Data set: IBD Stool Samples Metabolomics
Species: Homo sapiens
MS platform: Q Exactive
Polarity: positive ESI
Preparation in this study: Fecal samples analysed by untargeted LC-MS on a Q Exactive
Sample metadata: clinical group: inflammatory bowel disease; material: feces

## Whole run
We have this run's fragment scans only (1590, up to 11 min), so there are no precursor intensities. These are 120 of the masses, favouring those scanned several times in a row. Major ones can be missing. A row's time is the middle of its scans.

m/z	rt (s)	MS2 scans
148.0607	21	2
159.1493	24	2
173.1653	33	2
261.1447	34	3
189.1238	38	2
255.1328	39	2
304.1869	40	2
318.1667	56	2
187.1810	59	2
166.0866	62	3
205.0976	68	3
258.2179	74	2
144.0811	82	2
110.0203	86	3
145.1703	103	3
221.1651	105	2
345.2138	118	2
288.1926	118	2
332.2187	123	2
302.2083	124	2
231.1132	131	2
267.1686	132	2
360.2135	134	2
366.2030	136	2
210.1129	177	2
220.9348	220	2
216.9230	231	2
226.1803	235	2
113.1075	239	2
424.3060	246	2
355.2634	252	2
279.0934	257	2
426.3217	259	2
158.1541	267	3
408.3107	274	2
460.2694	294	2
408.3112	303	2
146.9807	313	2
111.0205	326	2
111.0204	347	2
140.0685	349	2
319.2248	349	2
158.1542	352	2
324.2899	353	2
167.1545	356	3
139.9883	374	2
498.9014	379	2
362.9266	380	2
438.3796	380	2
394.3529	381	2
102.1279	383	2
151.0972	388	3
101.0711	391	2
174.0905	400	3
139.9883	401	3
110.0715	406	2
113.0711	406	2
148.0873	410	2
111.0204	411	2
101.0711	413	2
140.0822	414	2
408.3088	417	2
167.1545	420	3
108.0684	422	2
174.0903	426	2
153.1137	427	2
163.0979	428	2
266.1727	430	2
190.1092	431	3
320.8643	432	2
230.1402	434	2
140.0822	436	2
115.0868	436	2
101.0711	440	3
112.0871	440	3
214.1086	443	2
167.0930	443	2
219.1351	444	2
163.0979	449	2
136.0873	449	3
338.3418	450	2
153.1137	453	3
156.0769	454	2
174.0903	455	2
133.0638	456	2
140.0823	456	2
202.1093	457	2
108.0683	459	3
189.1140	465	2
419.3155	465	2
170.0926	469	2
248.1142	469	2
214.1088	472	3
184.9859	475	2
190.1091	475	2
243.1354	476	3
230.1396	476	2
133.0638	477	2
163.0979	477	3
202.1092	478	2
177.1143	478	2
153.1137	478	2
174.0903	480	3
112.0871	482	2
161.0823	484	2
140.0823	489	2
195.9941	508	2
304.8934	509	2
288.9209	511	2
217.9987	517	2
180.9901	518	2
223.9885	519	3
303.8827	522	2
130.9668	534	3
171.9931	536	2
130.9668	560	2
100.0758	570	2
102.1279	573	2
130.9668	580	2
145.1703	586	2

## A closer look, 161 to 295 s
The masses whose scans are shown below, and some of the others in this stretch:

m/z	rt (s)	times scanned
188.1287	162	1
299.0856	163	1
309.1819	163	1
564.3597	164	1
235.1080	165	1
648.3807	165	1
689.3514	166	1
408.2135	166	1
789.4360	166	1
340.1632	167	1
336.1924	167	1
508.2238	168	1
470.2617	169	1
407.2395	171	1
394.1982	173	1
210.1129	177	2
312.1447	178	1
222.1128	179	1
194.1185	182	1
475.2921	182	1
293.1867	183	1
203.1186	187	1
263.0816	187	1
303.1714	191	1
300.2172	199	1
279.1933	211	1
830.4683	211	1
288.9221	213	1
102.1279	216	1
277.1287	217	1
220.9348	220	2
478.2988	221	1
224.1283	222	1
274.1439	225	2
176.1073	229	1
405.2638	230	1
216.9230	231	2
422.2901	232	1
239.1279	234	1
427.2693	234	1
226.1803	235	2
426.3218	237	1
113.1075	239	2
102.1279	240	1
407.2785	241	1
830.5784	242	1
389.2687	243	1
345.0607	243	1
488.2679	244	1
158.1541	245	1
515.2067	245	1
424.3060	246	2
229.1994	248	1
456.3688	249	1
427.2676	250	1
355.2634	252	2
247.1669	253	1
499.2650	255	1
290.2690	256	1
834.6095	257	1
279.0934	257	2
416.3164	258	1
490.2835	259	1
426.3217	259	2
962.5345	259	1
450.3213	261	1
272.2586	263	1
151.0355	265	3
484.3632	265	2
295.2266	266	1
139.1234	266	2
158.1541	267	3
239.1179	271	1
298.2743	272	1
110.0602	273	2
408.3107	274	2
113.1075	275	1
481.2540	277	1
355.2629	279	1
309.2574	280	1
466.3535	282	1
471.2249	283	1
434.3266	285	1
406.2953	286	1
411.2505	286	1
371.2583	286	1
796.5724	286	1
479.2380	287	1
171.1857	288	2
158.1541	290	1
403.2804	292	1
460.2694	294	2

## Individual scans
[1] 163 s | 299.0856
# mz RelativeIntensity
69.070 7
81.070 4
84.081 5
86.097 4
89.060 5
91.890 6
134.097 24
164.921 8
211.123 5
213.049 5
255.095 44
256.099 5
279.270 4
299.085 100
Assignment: Ion formula probably C16H15N2O2S+. This ion alone may not settle the call. (p = 0.54).
Fragment ions:
- 299.085 = precursor
- 255.095 = C15H15N2S+ (loss of CO2)
- 213.049 = C12H9N2S+ (loss of C4H6O2)
- 211.123 = C14H15N2+ (loss of C2O2S)
- 81.070 = C6H9+
- 69.070 = C5H9+

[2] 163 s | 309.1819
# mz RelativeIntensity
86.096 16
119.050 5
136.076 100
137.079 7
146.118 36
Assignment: C16H25N2O4+; most likely C16H24N2O4 as [M+H]+. No structure assigned. (p = 0.96).
Possible structures for C16H24N2O4 [M+H]+ (probability):
- COC(=O)C(CC(C)C)NC(=O)C(N)Cc1ccc(O)cc1 (in silico), p=0.21
- something else, p=0.79
Fragment ions:
- 146.118 = C7H16NO2+
- 136.076 = C8H10NO+
- 119.050 = C8H7O+
- 86.096 = C5H12N+

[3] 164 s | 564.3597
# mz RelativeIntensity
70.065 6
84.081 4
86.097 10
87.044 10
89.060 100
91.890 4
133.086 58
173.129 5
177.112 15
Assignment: Composition C24H54NO13+; not identified further. (p = 1.00). Likely class: Organooxygen compounds.
Fragment ions:
- 177.112 = C8H17O4+
- 133.086 = C6H13O3+
- 89.060 = C4H9O2+
- 87.044 = C4H7O2+

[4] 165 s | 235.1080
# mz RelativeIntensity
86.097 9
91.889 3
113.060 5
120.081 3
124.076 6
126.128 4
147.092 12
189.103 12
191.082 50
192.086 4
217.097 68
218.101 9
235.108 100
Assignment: Composition C12H15N2O3+; not identified further. (p = 1.00).
Fragment ions:
- 235.108 = precursor
- 217.097 = C12H13N2O2+ (loss of H2O)
- 191.082 = C10H11N2O2+ (loss of C2H4O)
- 189.103 = C11H13N2O+ (loss of CH2O2)
- 147.092 = C9H11N2+ (loss of C3H4O3)
- 124.076 = C7H10NO+
- 120.081 = C8H10N+
- 113.060 = C6H9O2+

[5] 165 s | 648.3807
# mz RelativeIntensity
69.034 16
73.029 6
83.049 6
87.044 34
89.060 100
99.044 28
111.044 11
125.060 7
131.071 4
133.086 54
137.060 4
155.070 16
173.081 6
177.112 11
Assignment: C28H58NO15+; most likely C28H54O15 as [M+NH4]+. No structure assigned. (p = 0.94).
Possible structures for C28H54O15 [M+NH4]+ (probability):
- OCCOCCOCCOCCOCCOCCOC1COC2C(OCCOCCOCCOCCOCCO)COC12 (in silico), p=0.14
- something else, p=0.86
Fragment ions:
- 177.112 = C8H17O4+
- 173.081 = C8H13O4+
- 155.070 = C8H11O3+
- 137.060 = C8H9O2+
- 133.086 = C6H13O3+
- 131.071 = C6H11O3+
- 125.060 = C7H9O2+
- 111.044 = C6H7O2+
- 99.044 = C5H7O2+
- 89.060 = C4H9O2+
- 87.044 = C4H7O2+
- 83.049 = C5H7O+
- 73.029 = C3H5O2+
- 69.034 = C4H5O+

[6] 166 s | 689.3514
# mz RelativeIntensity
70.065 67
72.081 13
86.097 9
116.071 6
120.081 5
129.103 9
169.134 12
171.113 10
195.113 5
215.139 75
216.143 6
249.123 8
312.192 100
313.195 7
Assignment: Composition C33H49N6O10+; not identified further. (p = 0.99).
Fragment ions:
- 312.192 = C15H26N3O4+
- 249.123 = C13H17N2O3+
- 215.139 = C10H19N2O3+
- 195.113 = C10H15N2O2+
- 171.113 = C8H15N2O2+
- 169.134 = C9H17N2O+
- 129.103 = C6H13N2O+
- 120.081 = C8H10N+
- 116.071 = C5H10NO2+
- 86.097 = C5H12N+
- 72.081 = C4H10N+
- 70.065 = C4H8N+

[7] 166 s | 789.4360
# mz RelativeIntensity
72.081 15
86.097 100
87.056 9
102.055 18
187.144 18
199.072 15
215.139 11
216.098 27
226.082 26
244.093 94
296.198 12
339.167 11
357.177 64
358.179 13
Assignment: By mass alone: 102.055 C4H8NO2+, 87.056 C3H7N2O+, 86.097 C5H12N+, 72.081 C4H10N+.

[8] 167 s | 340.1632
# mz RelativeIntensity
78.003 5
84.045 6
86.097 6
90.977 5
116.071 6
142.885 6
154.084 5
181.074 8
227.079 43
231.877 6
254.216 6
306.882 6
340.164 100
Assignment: C17H23N3NaO3+; most likely C17H23N3O3 as [M+Na]+. No structure assigned. (p = 0.82). Likely class: Carboxylic acids and derivatives.
Possible structures for C17H23N3O3 [M+Na]+ (probability):
- H-ile-trp-oh, CCC(C)C(N)C(=O)NC(Cc1c[nH]c2ccccc12)C(=O)O, p=0.30
- Leu-Trp, CC(C)CC(N)C(=O)NC(Cc1c[nH]c2ccccc12)C(=O)O, p=0.13
- tryptophylisoleucine, CCC(C)C(NC(=O)C(N)Cc1c[nH]c2ccccc12)C(=O)O, p=0.04
- something else, p=0.53
Fragment ions:
- 340.164 = precursor
- 227.079 = C11H12N2NaO2+
- 181.074 = C10H10N2Na+
- 154.084 = C6H13NNaO2+
- 116.071 = C5H10NO2+
- 86.097 = C5H12N+
- 84.045 = C4H6NO+

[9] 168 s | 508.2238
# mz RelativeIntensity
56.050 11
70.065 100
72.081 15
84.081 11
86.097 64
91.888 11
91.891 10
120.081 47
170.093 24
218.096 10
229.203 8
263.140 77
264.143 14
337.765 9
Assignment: By mass alone: 170.093 C7H12N3O2+, 120.081 C8H10N+, 86.097 C5H12N+, 84.081 C5H10N+, 72.081 C4H10N+, 70.065 C4H8N+, 56.050 C3H6N+. Ranked ion formulas (unconfirmed): C31H30N3O4+ 0.38.

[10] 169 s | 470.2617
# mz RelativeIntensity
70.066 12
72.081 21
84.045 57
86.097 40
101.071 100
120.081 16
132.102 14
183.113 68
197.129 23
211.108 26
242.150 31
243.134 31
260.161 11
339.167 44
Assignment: C21H36N5O7+; most likely C21H35N5O7 as [M+H]+. No structure assigned. (p = 0.95). Likely class: Polypeptides.
Fragment ions:
- 339.167 = C15H23N4O5+
- 260.161 = C11H22N3O4+
- 243.134 = C11H19N2O4+
- 242.150 = C11H20N3O3+
- 211.108 = C10H15N2O3+
- 197.129 = C10H17N2O2+
- 183.113 = C9H15N2O2+
- 132.102 = C6H14NO2+
- 120.081 = C8H10N+
- 101.071 = C4H9N2O+
- 86.097 = C5H12N+
- 84.045 = C4H6NO+
- 72.081 = C4H10N+
- 70.066 = C4H8N+

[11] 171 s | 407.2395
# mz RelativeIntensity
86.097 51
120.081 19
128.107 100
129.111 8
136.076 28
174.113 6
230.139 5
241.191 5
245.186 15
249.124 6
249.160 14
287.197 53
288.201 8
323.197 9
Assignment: Precursor loses C6H10O5 to 245.186. By mass alone: 174.113 C8H16NO3+, 136.076 C8H10NO+, 128.107 C7H14NO+, 120.081 C8H10N+, 86.097 C5H12N+. Ranked ion formulas (unconfirmed): C18H35N2O8+ 0.38.

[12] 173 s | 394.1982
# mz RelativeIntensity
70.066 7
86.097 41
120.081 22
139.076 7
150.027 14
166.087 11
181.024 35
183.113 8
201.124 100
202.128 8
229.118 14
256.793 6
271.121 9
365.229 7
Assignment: C19H28N3O6+; most likely C19H27N3O6 as [M+H]+. No structure assigned. (p = 0.95).
Possible structures for C19H27N3O6 [M+H]+ (probability):
- Asp-Ile-Phe, CCC(C)C(NC(=O)C(N)CC(=O)O)C(=O)NC(Cc1ccccc1)C(=O)O, p=0.52
- Asp-Leu-Phe, CC(C)CC(NC(=O)C(N)CC(=O)O)C(=O)NC(Cc1ccccc1)C(=O)O, p=0.07
- something else, p=0.41
Fragment ions:
- 229.118 = C10H17N2O4+
- 201.124 = C9H17N2O3+
- 183.113 = C9H15N2O2+
- 181.024 = C7H5N2O4+
- 166.087 = C9H12NO2+
- 139.076 = C8H11O2+
- 120.081 = C8H10N+
- 86.097 = C5H12N+
- 70.066 = C4H8N+

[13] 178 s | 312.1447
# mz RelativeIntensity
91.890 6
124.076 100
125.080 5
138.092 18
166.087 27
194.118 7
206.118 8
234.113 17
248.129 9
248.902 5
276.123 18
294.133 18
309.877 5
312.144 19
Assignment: C15H22NO6+; most likely C15H21NO6 as [M+H]+. No structure assigned. (p = 0.75).
Fragment ions:
- 312.144 = precursor
- 276.123 = C15H18NO4+ (loss of 2 H2O)
- 248.129 = C14H18NO3+ (loss of CH2O2 + H2O)
- 234.113 = C13H16NO3+ (loss of C2H6O3)
- 206.118 = C12H16NO2+
- 194.118 = C11H16NO2+
- 166.087 = C9H12NO2+
- 138.092 = C8H12NO+
- 124.076 = C7H10NO+

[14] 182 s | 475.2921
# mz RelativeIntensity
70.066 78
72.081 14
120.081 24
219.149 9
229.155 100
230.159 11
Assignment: Composition C25H39N4O5+; not identified further. (p = 1.00). Likely class: Polypeptides.
Fragment ions:
- 229.155 = C11H21N2O3+
- 219.149 = C13H19N2O+
- 120.081 = C8H10N+
- 72.081 = C4H10N+
- 70.066 = C4H8N+

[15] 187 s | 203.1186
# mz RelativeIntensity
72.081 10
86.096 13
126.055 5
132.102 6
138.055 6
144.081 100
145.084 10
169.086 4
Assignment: C12H15N2O+; most likely C12H14N2O as [M+H]+. No structure assigned. (p = 0.92).
Possible structures for C12H14N2O [M+H]+ (probability):
- N-Acetyltryptamine, CC(=O)NCCc1c[nH]c2ccccc12, p=0.19
- something else, p=0.81
Fragment ions:
- 144.081 = C10H10N+ (loss of C2H5NO)
- 72.081 = C4H10N+

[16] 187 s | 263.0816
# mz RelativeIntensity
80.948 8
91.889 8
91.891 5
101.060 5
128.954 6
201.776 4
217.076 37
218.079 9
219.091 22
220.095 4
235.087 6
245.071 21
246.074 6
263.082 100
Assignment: C16H11N2O2+; most likely C16H10N2O2 as [M+H]+. No structure assigned. (p = 0.96).
Fragment ions:
- 263.082 = precursor
- 245.071 = C16H9N2O+ (loss of H2O)
- 235.087 = C15H11N2O+ (loss of CO)
- 219.091 = C15H11N2+ (loss of CO2)
- 217.076 = C15H9N2+ (loss of CH2O2)

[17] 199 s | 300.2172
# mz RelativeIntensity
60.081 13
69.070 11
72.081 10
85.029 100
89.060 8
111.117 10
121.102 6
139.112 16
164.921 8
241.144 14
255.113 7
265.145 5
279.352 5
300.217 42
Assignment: CAR 9:1, C16H29NO4, [M+H]+; acylcarnitine by its class-specific fragments.
Fragment ions:
- 300.217 = precursor
- 241.144 = C13H21O4+ (loss of C3H9N)
- 139.112 = C9H15O+
- 121.102 = C9H13+
- 111.117 = C8H15+
- 85.029 = C4H5O2+
- 72.081 = C4H10N+
- 69.070 = C5H9+
- 60.081 = C3H10N+

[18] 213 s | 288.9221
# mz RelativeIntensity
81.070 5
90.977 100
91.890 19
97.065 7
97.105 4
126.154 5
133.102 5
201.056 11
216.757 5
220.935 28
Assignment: Reads as inorganic or metal-containing ion. (p = 0.80)

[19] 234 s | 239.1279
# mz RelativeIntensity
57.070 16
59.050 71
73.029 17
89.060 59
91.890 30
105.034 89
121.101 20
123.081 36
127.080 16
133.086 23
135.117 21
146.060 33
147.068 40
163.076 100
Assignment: C13H19O4+; most likely C13H18O4 as [M+H]+. No structure assigned. (p = 0.90).
Fragment ions:
- 163.076 = C10H11O2+ (loss of C3H8O2)
- 135.117 = C10H15+
- 133.086 = C6H13O3+
- 123.081 = C8H11O+
- 121.101 = C9H13+
- 105.034 = C7H5O+
- 89.060 = C4H9O2+
- 73.029 = C3H5O2+
- 59.050 = C3H7O+
- 57.070 = C4H9+

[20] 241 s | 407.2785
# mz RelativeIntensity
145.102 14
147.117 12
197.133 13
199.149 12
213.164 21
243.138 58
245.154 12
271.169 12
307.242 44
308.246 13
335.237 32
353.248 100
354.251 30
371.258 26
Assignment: Level 2: 3-alpha-7-beta-12-keto | C24H38O5 | [M+H]+ | CC(CCC(=O)O)C1CCC2C3C(O)CC4CC(O)CCC4(C)C3CC(=O)C12C.
Fragment ions:
- 371.258 = C24H35O3+ (loss of 2 H2O)
- 353.248 = C24H33O2+ (loss of 3 H2O)
- 335.237 = C24H31O+
- 307.242 = C23H31+
- 245.154 = C16H21O2+
- 213.164 = C16H21+
- 199.149 = C15H19+
- 197.133 = C15H17+
- 147.117 = C11H15+
- 145.102 = C11H13+

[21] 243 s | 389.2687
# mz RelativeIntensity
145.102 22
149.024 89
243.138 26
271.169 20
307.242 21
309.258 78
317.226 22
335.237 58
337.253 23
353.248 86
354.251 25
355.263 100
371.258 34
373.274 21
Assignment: Elutes with scan 20, and together they fit one molecule, C24H38O5, as [M+H]+ there and [M+H-H2O]+ here. So this ion is probably C24H37O4+.
Fragment ions:
- 371.258 = C24H35O3+ (loss of H2O)
- 353.248 = C24H33O2+ (loss of 2 H2O)
- 335.237 = C24H31O+ (loss of 3 H2O)
- 317.226 = C24H29+
- 309.258 = C23H33+ (loss of CH4O4)
- 307.242 = C23H31+
- 271.169 = C18H23O2+
- 243.138 = C16H19O2+
- 149.024 = C8H5O3+
- 145.102 = C11H13+

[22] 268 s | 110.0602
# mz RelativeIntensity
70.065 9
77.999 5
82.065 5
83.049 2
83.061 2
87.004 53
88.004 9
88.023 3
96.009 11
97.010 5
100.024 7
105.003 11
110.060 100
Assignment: Ion formula probably C6H8NO+. The call may need more than this one scan.

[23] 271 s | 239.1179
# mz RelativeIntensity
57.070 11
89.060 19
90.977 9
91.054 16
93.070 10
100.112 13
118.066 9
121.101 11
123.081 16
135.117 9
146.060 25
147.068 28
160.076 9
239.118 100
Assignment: C15H15N2O+; most likely C15H14N2O as [M+H]+. No structure assigned. This scan alone may not settle the call. (p = 0.73).
Fragment ions:
- 239.118 = precursor
- 160.076 = C10H10NO+ (loss of C5H5N)
- 147.068 = C9H9NO+•
- 146.060 = C9H8NO+ (loss of C6H7N)
- 123.081 = C8H11O+
- 118.066 = C8H8N+
- 93.070 = C7H9+
- 91.054 = C7H7+
- 57.070 = C4H9+

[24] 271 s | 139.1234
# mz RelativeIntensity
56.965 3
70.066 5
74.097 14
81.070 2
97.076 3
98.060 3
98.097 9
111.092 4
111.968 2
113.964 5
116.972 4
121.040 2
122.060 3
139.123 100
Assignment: Ion formula probably C8H15N2+. This scan alone may not settle the call. (p = 0.87).
Fragment ions:
- 139.123 = precursor
- 111.092 = C6H11N2+ (loss of C2H4)
- 98.097 = C6H12N+ (loss of C2H3N)
- 97.076 = C5H9N2+ (loss of C3H6)
- 81.070 = C6H9+ (loss of C2H6N2)
- 74.097 = C4H12N+ (loss of C4H3N)
- 70.066 = C4H8N+ (loss of C4H7N)

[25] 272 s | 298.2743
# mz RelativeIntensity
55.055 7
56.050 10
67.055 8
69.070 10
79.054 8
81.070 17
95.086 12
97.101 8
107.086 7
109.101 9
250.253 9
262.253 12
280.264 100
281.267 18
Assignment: Tentatively the lipid SPB 18:2;O2 (C18H35NO2, [M+H]+). (p = 0.59).
Fragment ions:
- 280.264 = C18H34NO+ (loss of H2O)
- 262.253 = C18H32N+ (loss of 2 H2O)
- 250.253 = C17H32N+ (loss of CH4O2)
- 109.101 = C8H13+
- 107.086 = C8H11+
- 97.101 = C7H13+
- 95.086 = C7H11+
- 81.070 = C6H9+
- 79.054 = C6H7+
- 69.070 = C5H9+
- 67.055 = C5H7+
- 56.050 = C3H6N+
- 55.055 = C4H7+

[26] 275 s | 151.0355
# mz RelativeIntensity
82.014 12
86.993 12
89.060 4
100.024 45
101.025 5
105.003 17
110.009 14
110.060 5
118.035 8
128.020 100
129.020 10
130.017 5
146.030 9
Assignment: Likely magnesium adduct ion: MgC5H7N2O2+. (p = 0.79)

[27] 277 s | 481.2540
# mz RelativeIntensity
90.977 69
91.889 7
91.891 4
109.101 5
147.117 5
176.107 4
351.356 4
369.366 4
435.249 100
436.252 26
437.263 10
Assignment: Precursor loses CH2O2 to 435.249. By mass alone: 147.117 C11H15+.

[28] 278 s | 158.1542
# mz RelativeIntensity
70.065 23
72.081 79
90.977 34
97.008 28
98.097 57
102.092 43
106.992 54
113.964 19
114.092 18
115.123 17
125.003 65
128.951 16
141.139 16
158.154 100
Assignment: Ion formula probably C9H20NO+.

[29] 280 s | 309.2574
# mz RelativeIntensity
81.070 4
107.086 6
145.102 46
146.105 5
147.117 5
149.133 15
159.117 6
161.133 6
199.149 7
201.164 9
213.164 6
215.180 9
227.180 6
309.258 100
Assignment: Ion formula probably C23H33+. The call may need more than this one scan. (p = 0.61).
Fragment ions:
- 309.258 = precursor
- 227.180 = C17H23+ (loss of C6H10)
- 215.180 = C16H23+ (loss of C7H10)
- 213.164 = C16H21+ (loss of C7H12)
- 201.164 = C15H21+
- 199.149 = C15H19+
- 161.133 = C12H17+
- 159.117 = C12H15+
- 149.133 = C11H17+
- 147.117 = C11H15+
- 145.102 = C11H13+
- 107.086 = C8H11+
- 81.070 = C6H9+

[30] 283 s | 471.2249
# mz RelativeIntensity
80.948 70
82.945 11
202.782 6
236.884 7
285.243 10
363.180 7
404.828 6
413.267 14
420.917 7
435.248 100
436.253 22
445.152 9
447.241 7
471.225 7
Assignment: Precursor loses HCl to 435.248.

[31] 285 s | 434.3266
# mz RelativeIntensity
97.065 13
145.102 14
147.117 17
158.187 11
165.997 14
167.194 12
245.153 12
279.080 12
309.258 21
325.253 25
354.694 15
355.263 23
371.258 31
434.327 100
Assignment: Ion formula probably C26H44NO4+. (p = 0.81).
Possible structures for C26H40O4 [M+NH4]+ (probability):
- CCC1C2=CC(=O)CCC2(C)C2CCC3(C)C(C(C)COC(C)=O)CCC3C2C1O, p=0.08
- CCOC(=O)CCC(C)C1CCC2C3C(=O)CC4CCCCC4(C)C3CC(=O)C12C, p=0.06
- CCOC(=O)CCC(C)C1CCC2C3CC(=O)C4CC(=O)CCC4(C)C3CCC12C, p=0.06
- CCOC(=O)C1CCC2C3CCC4CC(=O)C(CC)CCC4(C)C3CCC2(C)C1=O, p=0.03
- something else, p=0.77
Fragment ions:
- 434.327 = precursor
- 371.258 = C24H35O3+
- 355.263 = C24H35O2+
- 325.253 = C23H33O+
- 309.258 = C23H33+
- 147.117 = C11H15+
- 145.102 = C11H13+
- 97.065 = C6H9O+

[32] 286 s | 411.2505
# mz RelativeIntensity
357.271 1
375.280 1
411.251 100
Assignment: Ion formula probably C24H36NaO4+. This scan alone may not settle the call.

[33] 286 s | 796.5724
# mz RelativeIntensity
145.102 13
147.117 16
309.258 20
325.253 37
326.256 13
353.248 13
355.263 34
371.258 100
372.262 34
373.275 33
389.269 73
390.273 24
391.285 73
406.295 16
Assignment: Ion formula probably C48H78NO8+. (p = 0.61).
Possible structures for C48H74O8 [M+NH4]+ (probability):
- CC(CCC(=O)O)C1CCC2C3CCC4CC(OC(=O)CCC(C)C5CCC6C7C(O)CC8CC(O)CCC8(C)C7CC(=O)C56C)CCC4(C)C3CC(=O)C12C (in silico), p=0.13
- something else, p=0.87
Fragment ions:
- 406.295 = C24H40NO4+
- 391.285 = C24H39O4+
- 389.269 = C24H37O4+
- 373.275 = C24H37O3+
- 371.258 = C24H35O3+
- 355.263 = C24H35O2+
- 353.248 = C24H33O2+
- 325.253 = C23H33O+
- 309.258 = C23H33+
- 147.117 = C11H15+
- 145.102 = C11H13+

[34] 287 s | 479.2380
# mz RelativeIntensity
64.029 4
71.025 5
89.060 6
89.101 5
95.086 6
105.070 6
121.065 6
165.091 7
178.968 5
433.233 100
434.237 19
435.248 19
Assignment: Precursor loses CO2 to 435.248, CH2O2 to 433.233. By mass alone: 121.065 C8H9O+, 105.070 C8H9+, 95.086 C7H11+, 89.060 C4H9O2+.

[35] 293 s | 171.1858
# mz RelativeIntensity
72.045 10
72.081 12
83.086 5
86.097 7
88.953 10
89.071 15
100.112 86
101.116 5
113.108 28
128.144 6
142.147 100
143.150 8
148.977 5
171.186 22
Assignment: C10H23N2+; most likely C10H22N2 as [M+H]+. No structure assigned. (p = 0.87).
Possible structures for C10H22N2 [M+H]+ (probability):
- N,N,N',N'-tetraethylethene-1,2-diamine, CCN(C=CN(CC)CC)CC, p=0.17
- something else, p=0.83
Fragment ions:
- 171.186 = precursor
- 128.144 = C8H18N+ (loss of C2H5N)
- 113.108 = C6H13N2+ (loss of C4H10)
- 100.112 = C6H14N+ (loss of C4H9N)
- 86.097 = C5H12N+ (loss of C5H11N)
- 83.086 = C6H11+ (loss of C4H12N2)
- 72.081 = C4H10N+ (loss of C6H13N)

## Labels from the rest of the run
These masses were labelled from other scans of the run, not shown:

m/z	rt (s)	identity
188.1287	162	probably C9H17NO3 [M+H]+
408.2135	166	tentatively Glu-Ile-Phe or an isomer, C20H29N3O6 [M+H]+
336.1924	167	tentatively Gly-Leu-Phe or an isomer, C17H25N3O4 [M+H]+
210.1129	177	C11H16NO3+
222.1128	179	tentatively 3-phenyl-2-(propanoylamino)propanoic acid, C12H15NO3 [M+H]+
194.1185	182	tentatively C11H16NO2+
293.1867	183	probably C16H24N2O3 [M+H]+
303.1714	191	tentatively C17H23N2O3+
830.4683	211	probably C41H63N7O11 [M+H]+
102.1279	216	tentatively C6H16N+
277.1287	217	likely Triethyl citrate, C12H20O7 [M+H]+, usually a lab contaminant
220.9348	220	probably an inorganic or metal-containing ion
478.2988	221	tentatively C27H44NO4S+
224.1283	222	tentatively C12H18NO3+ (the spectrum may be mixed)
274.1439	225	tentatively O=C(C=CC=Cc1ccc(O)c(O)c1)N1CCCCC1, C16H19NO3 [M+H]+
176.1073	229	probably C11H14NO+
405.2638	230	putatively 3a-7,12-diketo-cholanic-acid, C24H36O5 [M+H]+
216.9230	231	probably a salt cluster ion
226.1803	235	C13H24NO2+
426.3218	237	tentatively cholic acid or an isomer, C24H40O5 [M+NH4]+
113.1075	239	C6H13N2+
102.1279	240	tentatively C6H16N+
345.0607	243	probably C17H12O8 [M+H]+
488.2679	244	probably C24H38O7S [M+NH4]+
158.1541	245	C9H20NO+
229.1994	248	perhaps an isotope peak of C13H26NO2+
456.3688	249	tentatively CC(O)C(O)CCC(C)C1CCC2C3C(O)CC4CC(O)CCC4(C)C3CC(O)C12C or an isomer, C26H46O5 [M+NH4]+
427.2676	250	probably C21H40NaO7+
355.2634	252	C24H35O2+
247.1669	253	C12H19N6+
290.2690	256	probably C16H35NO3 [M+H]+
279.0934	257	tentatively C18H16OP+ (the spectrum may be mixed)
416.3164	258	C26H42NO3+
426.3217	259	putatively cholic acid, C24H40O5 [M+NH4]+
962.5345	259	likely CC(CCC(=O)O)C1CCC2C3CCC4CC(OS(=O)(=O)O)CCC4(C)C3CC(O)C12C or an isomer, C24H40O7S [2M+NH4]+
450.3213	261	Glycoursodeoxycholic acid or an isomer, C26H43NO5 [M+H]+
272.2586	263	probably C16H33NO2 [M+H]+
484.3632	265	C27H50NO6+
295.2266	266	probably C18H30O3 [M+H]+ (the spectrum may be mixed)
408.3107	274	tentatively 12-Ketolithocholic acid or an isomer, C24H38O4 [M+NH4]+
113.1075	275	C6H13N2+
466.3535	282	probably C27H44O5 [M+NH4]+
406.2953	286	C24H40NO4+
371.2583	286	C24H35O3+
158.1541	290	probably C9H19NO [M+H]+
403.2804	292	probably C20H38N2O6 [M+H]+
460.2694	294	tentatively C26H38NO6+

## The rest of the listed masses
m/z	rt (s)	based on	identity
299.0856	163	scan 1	tentatively C16H15N2O2S+
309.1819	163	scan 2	probably C16H24N2O4 [M+H]+
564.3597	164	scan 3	C24H54NO13+
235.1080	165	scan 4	C12H15N2O3+
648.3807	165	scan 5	probably C28H54O15 [M+NH4]+
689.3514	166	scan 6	C33H49N6O10+
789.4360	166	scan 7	no label
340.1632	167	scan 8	probably C17H23N3O3 [M+Na]+
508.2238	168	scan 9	no label
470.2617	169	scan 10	probably C21H35N5O7 [M+H]+
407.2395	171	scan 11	no label
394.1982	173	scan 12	probably C19H27N3O6 [M+H]+
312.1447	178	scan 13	probably C15H21NO6 [M+H]+
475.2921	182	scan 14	C25H39N4O5+
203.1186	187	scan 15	probably C12H14N2O [M+H]+
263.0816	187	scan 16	probably C16H10N2O2 [M+H]+
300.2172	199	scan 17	CAR 9:1, C16H29NO4 [M+H]+
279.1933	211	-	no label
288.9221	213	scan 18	probably an inorganic or metal-containing ion
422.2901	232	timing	probably [M+NH4]+ of the molecule that gives 405.2638 (putatively 3a-7,12-diketo-cholanic-acid)
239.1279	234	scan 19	probably C13H18O4 [M+H]+
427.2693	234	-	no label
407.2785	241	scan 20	putatively 3-alpha-7-beta-12-keto, C24H38O5 [M+H]+
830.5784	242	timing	probably [2M+NH4]+ of the molecule that gives 407.2785 (putatively 3-alpha-7-beta-12-keto)
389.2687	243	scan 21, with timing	probably [M+H-H2O]+ of the molecule that gives 407.2785 (putatively 3-alpha-7-beta-12-keto)
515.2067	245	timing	probably [M+2Na-H]+ of the molecule that gives 488.2679 (C24H38O7S)
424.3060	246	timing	probably [M+NH4]+ of the molecule that gives 407.2785 (putatively 3-alpha-7-beta-12-keto)
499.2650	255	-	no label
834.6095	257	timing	probably [2M+NH4]+ of the molecule that gives 426.3217 (putatively cholic acid)
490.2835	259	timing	probably [M+NH4]+ of the molecule that gives 962.5345 (C24H40O7S)
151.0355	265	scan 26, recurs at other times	probably a magnesium adduct ion (perhaps background, or a peak's tail)
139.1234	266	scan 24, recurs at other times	tentatively C8H15N2+ (perhaps background, or a peak's tail)
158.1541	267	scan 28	tentatively C9H20NO+
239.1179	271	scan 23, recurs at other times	probably C15H14N2O [M+H]+ (perhaps background, or a peak's tail)
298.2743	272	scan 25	tentatively SPB 18:2;O2, C18H35NO2 [M+H]+
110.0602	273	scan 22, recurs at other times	tentatively C6H8NO+ (perhaps background, or a peak's tail)
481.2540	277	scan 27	no label
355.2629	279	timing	probably [M+H-2H2O]+ of the molecule that gives 408.3107 (tentatively 12-Ketolithocholic acid or an isomer)
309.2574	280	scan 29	tentatively C23H33+
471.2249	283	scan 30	no label
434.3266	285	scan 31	tentatively C26H44NO4+
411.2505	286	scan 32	tentatively C24H36NaO4+
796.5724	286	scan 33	tentatively C48H78NO8+
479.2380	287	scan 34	no label
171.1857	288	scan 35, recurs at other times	probably C10H22N2 [M+H]+ (perhaps background, or a peak's tail)

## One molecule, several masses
- At 230 s, 2 masses probably come from one molecule, putatively 3a-7,12-diketo-cholanic-acid (C24H36O5): 405.2638 [M+H]+ and 422.2901 [M+NH4]+.
- At 241 s, 4 masses probably come from one molecule, putatively 3-alpha-7-beta-12-keto (C24H38O5): 407.2785 [M+H]+, 424.3060 [M+NH4]+, 389.2687 [M+H-H2O]+ and 830.5784 [2M+NH4]+.
- At 244 s, 2 masses probably come from one molecule, C24H38O7S: 488.2679 [M+NH4]+ and 515.2067 [M+2Na-H]+.
- At 259 s, 2 masses probably come from one molecule, putatively cholic acid (C24H40O5): 426.3217 [M+NH4]+ and 834.6095 [2M+NH4]+.
- At 259 s, 2 masses probably come from one molecule, likely CC(CCC(=O)O)C1CCC2C3CCC4CC(OS(=O)(=O)O)CCC4(C)C3CC(O)C12C or an isomer (C24H40O7S): 962.5345 [2M+NH4]+ and 490.2835 [M+NH4]+.
- At 274 s, 2 masses probably come from one molecule, tentatively 12-Ketolithocholic acid or an isomer (C24H38O4): 408.3107 [M+NH4]+ and 355.2629 [M+H-2H2O]+.